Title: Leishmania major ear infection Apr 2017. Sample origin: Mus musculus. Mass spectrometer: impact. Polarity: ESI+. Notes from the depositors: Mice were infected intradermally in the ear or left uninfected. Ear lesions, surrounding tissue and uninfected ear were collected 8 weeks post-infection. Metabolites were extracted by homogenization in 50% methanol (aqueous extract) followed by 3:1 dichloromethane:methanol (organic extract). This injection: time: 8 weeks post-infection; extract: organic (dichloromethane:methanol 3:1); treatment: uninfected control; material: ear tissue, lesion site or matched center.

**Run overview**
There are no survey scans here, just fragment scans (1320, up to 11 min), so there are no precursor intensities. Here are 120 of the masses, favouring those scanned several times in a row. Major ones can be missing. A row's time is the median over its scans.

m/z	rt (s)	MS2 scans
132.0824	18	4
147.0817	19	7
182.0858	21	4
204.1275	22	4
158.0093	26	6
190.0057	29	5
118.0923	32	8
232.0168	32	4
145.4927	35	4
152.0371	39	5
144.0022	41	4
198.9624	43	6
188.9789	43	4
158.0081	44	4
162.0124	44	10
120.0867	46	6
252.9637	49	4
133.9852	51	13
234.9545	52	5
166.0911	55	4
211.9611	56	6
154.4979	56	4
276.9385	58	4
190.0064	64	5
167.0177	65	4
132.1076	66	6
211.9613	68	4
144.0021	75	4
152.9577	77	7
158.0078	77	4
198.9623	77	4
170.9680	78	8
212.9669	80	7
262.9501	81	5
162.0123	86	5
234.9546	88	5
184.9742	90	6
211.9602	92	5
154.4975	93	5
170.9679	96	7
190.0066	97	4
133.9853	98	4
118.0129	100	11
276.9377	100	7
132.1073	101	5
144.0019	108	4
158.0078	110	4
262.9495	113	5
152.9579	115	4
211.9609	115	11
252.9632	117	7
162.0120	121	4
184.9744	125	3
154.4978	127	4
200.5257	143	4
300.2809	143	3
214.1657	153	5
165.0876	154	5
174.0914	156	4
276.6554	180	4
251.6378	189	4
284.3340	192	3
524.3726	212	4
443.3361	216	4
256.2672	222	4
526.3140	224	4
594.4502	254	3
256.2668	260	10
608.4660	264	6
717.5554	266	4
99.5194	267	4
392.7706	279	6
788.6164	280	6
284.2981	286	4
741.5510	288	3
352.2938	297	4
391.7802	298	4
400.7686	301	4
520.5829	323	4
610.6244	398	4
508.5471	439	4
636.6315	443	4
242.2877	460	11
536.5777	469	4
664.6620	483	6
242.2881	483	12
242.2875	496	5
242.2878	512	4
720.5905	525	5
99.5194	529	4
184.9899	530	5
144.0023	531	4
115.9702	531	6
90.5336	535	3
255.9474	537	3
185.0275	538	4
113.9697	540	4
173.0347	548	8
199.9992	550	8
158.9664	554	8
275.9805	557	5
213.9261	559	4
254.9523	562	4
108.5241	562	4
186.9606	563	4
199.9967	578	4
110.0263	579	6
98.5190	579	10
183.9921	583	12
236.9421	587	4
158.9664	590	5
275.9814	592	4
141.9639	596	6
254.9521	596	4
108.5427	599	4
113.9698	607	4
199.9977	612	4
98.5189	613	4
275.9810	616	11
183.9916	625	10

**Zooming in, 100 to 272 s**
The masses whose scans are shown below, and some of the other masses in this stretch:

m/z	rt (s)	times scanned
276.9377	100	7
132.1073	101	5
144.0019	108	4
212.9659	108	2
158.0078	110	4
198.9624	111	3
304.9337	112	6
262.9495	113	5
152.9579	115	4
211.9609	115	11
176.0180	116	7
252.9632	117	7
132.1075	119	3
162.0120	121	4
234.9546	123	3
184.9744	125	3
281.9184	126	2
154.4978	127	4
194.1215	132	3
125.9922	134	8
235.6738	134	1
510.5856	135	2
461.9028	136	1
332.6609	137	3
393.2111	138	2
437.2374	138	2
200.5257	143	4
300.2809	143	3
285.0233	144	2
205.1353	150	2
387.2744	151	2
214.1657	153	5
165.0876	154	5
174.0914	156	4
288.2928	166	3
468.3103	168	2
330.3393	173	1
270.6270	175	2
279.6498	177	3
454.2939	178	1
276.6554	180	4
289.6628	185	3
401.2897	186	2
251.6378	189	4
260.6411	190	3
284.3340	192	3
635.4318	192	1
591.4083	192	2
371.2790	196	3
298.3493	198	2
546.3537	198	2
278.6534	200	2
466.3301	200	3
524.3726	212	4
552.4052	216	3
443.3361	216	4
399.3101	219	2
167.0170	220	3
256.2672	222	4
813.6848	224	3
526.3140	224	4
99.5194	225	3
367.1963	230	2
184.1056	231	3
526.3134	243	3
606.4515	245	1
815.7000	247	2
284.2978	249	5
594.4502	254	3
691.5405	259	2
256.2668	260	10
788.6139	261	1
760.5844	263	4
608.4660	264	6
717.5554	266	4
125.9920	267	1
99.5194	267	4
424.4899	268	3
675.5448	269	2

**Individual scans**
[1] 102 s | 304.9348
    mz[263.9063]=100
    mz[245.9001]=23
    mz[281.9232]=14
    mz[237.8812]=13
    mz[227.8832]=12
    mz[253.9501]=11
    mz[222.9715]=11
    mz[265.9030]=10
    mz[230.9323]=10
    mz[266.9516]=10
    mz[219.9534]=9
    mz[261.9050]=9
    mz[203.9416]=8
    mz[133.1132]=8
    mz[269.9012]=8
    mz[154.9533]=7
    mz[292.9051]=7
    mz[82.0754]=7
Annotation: Reads as inorganic or metal-containing ion. A better scan would help confirm this. Estimated probability 0.77.

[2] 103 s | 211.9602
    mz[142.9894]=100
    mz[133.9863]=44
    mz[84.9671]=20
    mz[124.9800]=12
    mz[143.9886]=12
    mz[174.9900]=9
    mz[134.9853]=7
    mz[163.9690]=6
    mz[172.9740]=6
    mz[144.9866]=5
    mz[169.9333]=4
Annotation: Reads as inorganic or metal-containing ion. Estimated probability 0.80.

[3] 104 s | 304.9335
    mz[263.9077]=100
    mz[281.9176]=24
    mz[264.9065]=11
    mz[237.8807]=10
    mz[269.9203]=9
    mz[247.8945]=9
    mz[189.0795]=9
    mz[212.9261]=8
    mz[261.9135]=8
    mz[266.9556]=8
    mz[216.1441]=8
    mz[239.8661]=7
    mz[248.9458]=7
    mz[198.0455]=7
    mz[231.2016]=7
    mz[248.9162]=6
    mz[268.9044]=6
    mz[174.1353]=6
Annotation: Reads as inorganic or metal-containing ion. A better scan would help confirm this. Estimated probability 0.75.

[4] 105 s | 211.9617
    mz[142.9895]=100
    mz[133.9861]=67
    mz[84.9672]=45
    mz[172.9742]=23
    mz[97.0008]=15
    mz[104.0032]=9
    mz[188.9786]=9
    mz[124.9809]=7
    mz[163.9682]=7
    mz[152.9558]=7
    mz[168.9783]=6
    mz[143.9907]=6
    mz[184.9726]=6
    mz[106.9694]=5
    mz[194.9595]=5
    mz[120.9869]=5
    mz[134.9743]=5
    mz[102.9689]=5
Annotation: Reads as inorganic or metal-containing ion. Estimated probability 0.80.

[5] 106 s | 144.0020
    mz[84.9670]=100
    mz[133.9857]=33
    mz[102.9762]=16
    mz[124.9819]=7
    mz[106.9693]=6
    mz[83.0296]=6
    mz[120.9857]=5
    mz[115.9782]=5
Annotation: Reads as inorganic or metal-containing ion. Estimated probability 0.80.

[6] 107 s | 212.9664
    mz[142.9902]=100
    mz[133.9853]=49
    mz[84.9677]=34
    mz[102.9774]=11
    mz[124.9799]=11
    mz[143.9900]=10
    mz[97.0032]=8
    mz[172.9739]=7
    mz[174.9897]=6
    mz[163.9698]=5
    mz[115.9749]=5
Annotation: Reads as inorganic or metal-containing ion. Estimated probability 0.80.

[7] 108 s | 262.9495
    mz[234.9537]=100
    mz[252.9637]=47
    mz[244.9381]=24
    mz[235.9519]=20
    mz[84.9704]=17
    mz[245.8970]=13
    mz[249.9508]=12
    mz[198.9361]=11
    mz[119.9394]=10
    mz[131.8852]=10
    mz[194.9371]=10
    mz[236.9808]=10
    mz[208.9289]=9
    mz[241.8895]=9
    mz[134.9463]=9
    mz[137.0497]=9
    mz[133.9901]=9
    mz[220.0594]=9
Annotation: Best ion formula, uncertain: C9H5Cl2O5+. A better scan would help confirm this.

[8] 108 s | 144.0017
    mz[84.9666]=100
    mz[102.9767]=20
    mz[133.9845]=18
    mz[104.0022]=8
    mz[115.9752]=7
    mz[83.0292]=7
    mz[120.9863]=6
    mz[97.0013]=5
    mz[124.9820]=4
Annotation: Reads as inorganic or metal-containing ion. Estimated probability 0.80.

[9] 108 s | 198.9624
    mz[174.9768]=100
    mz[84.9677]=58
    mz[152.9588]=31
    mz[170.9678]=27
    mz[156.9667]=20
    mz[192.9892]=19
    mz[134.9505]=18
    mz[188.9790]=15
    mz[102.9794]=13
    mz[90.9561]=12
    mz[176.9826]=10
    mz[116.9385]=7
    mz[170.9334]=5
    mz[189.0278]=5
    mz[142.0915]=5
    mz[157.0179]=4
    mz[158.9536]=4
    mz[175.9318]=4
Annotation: Reads as inorganic or metal-containing ion. A better scan would help confirm this. Estimated probability 0.78.

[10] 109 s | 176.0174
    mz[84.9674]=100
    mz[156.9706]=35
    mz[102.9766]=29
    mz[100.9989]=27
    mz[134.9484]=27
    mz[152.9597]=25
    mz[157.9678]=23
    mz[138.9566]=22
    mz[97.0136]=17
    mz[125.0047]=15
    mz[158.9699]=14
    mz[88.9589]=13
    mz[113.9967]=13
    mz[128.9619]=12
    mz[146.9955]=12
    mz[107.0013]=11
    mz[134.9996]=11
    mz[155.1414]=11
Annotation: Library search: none. Formula: undetermined.

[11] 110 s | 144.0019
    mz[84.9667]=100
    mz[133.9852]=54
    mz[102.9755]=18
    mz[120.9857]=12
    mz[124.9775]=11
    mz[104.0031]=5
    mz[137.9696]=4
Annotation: Reads as inorganic or metal-containing ion. Estimated probability 0.80.

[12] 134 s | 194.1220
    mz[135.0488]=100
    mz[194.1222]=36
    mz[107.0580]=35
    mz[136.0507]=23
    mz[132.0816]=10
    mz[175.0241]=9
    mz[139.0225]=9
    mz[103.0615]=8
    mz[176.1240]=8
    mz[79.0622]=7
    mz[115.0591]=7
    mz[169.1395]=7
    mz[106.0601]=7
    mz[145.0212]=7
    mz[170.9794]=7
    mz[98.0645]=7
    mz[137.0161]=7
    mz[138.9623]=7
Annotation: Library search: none. Formula: undetermined. Losses from the precursor: C3H9N to 135.0488.

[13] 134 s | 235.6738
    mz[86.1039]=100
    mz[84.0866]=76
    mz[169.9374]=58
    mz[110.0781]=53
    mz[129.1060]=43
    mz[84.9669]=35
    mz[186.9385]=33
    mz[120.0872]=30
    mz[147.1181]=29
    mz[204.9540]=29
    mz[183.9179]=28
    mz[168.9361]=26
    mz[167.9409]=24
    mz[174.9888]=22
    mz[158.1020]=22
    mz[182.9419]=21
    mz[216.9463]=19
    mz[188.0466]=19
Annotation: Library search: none. Formula: undetermined.

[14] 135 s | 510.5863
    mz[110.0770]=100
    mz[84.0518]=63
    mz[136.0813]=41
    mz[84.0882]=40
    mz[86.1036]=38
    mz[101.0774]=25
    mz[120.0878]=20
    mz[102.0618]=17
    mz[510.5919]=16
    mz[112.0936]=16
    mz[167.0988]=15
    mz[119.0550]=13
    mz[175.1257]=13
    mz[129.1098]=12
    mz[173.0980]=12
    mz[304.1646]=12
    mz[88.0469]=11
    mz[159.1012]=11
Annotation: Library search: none. Formula: undetermined.

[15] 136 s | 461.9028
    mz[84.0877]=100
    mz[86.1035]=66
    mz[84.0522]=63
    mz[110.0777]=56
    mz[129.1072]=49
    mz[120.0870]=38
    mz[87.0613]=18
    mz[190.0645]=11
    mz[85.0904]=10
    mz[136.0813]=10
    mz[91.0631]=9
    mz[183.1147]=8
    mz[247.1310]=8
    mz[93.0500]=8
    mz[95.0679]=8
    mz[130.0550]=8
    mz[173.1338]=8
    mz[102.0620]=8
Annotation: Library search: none. Formula: undetermined.

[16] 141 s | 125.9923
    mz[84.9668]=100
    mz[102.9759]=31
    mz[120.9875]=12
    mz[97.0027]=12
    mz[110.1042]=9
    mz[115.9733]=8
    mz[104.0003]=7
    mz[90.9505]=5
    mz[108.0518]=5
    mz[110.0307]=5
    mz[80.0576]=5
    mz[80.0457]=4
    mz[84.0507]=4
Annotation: Reads as inorganic or metal-containing ion. Estimated probability 0.80.

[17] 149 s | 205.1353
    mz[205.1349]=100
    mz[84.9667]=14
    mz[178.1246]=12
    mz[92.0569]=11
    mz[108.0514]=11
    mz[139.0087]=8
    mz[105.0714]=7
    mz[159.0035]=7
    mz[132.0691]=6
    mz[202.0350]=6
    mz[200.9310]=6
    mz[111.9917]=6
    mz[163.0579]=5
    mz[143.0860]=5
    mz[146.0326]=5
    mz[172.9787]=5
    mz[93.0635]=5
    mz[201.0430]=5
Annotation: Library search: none. Formula: undetermined. Losses from the precursor: HCN to 178.1246.

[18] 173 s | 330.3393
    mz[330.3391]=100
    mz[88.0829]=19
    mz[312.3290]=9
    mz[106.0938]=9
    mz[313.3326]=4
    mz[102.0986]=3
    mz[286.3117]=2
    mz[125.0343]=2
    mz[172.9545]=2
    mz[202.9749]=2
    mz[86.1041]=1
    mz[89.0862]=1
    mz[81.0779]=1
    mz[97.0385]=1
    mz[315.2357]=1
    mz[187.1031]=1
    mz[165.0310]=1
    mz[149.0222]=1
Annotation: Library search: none. Formula: undetermined. Losses from the precursor: H2O to 312.3290.

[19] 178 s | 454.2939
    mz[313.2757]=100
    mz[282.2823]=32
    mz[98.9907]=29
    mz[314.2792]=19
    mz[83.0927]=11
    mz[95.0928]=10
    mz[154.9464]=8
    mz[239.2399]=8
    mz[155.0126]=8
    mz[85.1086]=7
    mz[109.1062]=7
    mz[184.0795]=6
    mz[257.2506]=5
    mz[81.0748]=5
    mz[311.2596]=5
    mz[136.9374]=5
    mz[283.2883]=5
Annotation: Level 3: LPE 16:0 | C21H44NO7P | [M+H]+.
Assigned peaks: 239.2399 C16H31O+ | 257.2506 C16H33O2+ | 282.2823 C18H36NO+ | 311.2596 C19H35O3+ | 313.2757 C19H37O3+

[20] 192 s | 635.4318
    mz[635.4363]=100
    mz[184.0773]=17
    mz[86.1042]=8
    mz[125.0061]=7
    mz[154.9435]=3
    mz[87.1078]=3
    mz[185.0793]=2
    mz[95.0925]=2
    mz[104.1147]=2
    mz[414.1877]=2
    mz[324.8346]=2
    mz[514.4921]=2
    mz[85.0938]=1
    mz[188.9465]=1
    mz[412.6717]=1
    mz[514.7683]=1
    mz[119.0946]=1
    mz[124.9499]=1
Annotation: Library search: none. Formula: undetermined.

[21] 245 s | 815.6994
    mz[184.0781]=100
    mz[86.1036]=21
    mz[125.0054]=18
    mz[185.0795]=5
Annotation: Probably SM 42:1;O2, C47H95N2O6P, as [M+H]+. Estimated probability 0.81.
Assigned peaks: 184.0781 C12H10NO+

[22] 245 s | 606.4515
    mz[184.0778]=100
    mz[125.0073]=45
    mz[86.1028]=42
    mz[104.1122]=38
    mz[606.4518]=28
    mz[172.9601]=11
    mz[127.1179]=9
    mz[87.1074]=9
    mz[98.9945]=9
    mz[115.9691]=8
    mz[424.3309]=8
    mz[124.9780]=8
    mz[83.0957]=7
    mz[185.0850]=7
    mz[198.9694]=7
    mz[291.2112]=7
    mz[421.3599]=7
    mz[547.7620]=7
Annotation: Probably LPC 24:1, C32H64NO7P, as [M+H]+.

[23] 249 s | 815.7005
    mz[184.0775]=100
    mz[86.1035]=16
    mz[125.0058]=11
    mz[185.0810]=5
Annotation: Ion C47H96N2O6P+, likely [M+H]+ of C47H95N2O6P; structure open. Estimated probability 0.92. Likely class: Sphingolipids.
Assigned peaks: 184.0775 C12H10NO+

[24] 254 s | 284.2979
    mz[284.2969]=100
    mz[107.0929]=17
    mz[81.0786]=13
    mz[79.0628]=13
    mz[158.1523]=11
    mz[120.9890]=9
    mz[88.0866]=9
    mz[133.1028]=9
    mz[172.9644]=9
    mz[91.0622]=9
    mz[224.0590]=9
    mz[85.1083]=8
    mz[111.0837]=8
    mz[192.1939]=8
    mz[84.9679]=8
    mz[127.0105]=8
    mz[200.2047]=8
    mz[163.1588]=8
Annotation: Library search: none. Formula: undetermined.

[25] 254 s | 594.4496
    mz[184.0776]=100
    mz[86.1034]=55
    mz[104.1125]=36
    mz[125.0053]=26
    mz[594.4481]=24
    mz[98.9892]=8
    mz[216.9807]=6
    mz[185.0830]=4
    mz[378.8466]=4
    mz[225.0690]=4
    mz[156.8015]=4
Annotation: Best ion formula, uncertain: C31H65NO7P+. A better scan would help confirm this.

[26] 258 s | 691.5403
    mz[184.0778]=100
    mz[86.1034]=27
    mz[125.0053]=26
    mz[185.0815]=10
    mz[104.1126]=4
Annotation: Best ion formula, uncertain: C37H76N2O7P+. Estimated probability 0.62.
Assigned peaks: 184.0778 C12H10NO+

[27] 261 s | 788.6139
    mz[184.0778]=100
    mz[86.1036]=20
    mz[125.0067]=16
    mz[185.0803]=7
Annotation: Ion C44H87NO8P+, likely [M+H]+ of C44H86NO8P; structure open. Estimated probability 0.95. Likely class: Glycerophospholipids.
Assigned peaks: 184.0778 C12H10NO+

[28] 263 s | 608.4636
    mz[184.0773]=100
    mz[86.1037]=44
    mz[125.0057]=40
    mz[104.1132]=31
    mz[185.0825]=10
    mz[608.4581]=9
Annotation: Probably PC O-24:0, C32H66NO7P, as [M+H]+. Some main peaks are unassigned, so the spectrum may be mixed.

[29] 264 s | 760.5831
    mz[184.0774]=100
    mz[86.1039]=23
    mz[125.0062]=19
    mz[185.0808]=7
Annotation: Ion C42H83NO8P+, likely [M+H]+ of C42H82NO8P; structure open. Estimated probability 0.88. Likely class: Glycerophospholipids. A better scan would help confirm this.
Assigned peaks: 184.0774 C12H10NO+

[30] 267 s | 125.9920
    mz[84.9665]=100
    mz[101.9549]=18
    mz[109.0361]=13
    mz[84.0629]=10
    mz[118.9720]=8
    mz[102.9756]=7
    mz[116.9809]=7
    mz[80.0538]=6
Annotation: Reads as inorganic or metal-containing ion. Estimated probability 0.80.

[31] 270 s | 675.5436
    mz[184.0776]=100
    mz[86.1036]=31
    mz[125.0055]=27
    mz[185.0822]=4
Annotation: Lipid SM 32:1;O2 (C37H75N2O6P, [M+H]+); chains and positions are not fixed. A better scan would help confirm this. Estimated probability 0.92.
Assigned peaks: 184.0776 C12H10NO+

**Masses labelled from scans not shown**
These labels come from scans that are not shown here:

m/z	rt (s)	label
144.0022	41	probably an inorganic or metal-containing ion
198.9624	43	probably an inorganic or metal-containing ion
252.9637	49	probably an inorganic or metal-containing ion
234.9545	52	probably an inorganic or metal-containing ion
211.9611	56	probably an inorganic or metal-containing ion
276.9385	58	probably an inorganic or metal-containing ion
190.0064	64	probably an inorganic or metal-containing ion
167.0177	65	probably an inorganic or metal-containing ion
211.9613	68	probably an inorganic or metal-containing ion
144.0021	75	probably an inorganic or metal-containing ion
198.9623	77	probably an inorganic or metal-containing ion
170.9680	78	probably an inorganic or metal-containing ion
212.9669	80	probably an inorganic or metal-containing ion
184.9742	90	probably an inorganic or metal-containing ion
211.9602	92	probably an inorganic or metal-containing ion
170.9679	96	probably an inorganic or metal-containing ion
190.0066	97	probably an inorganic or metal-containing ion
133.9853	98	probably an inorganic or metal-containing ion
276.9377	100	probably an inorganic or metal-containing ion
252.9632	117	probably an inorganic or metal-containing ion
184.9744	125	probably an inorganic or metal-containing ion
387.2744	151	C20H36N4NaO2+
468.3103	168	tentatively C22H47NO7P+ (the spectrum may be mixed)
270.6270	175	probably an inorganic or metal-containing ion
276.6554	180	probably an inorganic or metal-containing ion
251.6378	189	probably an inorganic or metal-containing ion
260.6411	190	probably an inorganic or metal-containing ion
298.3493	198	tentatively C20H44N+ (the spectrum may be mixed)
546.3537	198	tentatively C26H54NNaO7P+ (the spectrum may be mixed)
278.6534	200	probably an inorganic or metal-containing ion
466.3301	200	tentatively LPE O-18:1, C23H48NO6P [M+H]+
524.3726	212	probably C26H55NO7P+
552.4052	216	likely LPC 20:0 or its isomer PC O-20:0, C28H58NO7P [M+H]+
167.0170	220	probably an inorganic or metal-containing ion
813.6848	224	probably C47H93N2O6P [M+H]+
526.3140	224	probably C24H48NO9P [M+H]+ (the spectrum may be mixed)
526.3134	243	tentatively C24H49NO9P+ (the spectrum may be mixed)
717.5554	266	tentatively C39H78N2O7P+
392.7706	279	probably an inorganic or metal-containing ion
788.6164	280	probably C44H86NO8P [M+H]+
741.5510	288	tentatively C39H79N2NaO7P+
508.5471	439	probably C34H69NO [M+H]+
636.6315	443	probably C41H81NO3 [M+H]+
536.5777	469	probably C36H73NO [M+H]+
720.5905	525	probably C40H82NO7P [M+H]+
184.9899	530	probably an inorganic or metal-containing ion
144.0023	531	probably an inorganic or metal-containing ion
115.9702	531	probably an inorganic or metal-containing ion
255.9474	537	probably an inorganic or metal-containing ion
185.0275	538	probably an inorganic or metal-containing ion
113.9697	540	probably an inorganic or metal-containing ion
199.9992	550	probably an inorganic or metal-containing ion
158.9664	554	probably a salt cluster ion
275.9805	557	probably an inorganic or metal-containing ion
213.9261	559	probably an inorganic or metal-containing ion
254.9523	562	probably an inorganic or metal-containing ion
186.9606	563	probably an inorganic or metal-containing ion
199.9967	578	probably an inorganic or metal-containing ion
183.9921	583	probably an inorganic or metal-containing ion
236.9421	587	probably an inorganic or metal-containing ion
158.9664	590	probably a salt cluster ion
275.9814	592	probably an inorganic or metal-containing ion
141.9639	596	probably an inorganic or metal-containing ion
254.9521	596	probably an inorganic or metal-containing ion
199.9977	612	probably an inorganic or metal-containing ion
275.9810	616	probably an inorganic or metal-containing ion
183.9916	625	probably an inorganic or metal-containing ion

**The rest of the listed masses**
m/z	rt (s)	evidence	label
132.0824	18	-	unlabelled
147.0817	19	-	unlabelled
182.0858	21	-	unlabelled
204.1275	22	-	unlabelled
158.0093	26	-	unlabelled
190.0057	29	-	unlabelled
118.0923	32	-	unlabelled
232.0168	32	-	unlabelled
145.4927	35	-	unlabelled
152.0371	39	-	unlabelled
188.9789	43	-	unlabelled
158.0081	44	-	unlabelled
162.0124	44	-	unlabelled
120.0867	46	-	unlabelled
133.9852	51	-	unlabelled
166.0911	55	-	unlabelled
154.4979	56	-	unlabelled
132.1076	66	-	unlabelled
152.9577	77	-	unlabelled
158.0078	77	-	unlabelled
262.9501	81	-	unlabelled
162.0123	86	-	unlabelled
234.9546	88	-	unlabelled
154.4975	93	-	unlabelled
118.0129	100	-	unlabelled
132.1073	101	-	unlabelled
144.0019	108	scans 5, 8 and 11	probably an inorganic or metal-containing ion
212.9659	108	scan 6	probably an inorganic or metal-containing ion
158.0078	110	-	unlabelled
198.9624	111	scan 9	probably an inorganic or metal-containing ion
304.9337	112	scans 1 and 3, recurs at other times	probably an inorganic or metal-containing ion (perhaps background, or a peak's tail)
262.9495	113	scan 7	tentatively C9H5Cl2O5+
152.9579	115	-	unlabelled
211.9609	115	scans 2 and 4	probably an inorganic or metal-containing ion
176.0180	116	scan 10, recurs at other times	unlabelled (perhaps background, or a peak's tail)
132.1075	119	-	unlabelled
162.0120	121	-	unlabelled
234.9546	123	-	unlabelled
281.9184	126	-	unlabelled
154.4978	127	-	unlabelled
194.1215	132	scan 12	unlabelled
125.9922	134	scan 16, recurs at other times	probably an inorganic or metal-containing ion (perhaps background, or a peak's tail)
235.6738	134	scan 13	unlabelled
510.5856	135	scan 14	unlabelled
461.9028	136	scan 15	unlabelled
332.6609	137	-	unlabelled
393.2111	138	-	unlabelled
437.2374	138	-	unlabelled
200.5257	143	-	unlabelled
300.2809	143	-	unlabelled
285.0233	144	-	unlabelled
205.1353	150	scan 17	unlabelled
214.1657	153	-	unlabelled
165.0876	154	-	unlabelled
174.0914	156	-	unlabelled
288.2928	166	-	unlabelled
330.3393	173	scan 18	unlabelled
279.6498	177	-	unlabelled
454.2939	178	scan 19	LPE 16:0, C21H44NO7P [M+H]+
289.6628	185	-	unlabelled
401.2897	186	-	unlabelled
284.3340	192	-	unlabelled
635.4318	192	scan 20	unlabelled
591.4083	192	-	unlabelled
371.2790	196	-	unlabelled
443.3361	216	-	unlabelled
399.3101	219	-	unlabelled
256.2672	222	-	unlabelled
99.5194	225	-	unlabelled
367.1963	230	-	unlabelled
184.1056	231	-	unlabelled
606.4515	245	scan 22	likely LPC 24:1, C32H64NO7P [M+H]+
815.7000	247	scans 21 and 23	likely SM 42:1;O2, C47H95N2O6P [M+H]+
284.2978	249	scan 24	unlabelled
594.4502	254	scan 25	tentatively C31H65NO7P+
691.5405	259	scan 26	tentatively C37H76N2O7P+
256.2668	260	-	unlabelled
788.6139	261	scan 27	probably C44H86NO8P [M+H]+
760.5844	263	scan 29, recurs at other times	probably C42H82NO8P [M+H]+ (perhaps background, or a peak's tail)
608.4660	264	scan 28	likely PC O-24:0, C32H66NO7P [M+H]+ (the spectrum may be mixed)
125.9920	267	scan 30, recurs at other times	probably an inorganic or metal-containing ion (perhaps background, or a peak's tail)
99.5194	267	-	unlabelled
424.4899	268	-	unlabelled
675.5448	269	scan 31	likely SM 32:1;O2, C37H75N2O6P [M+H]+
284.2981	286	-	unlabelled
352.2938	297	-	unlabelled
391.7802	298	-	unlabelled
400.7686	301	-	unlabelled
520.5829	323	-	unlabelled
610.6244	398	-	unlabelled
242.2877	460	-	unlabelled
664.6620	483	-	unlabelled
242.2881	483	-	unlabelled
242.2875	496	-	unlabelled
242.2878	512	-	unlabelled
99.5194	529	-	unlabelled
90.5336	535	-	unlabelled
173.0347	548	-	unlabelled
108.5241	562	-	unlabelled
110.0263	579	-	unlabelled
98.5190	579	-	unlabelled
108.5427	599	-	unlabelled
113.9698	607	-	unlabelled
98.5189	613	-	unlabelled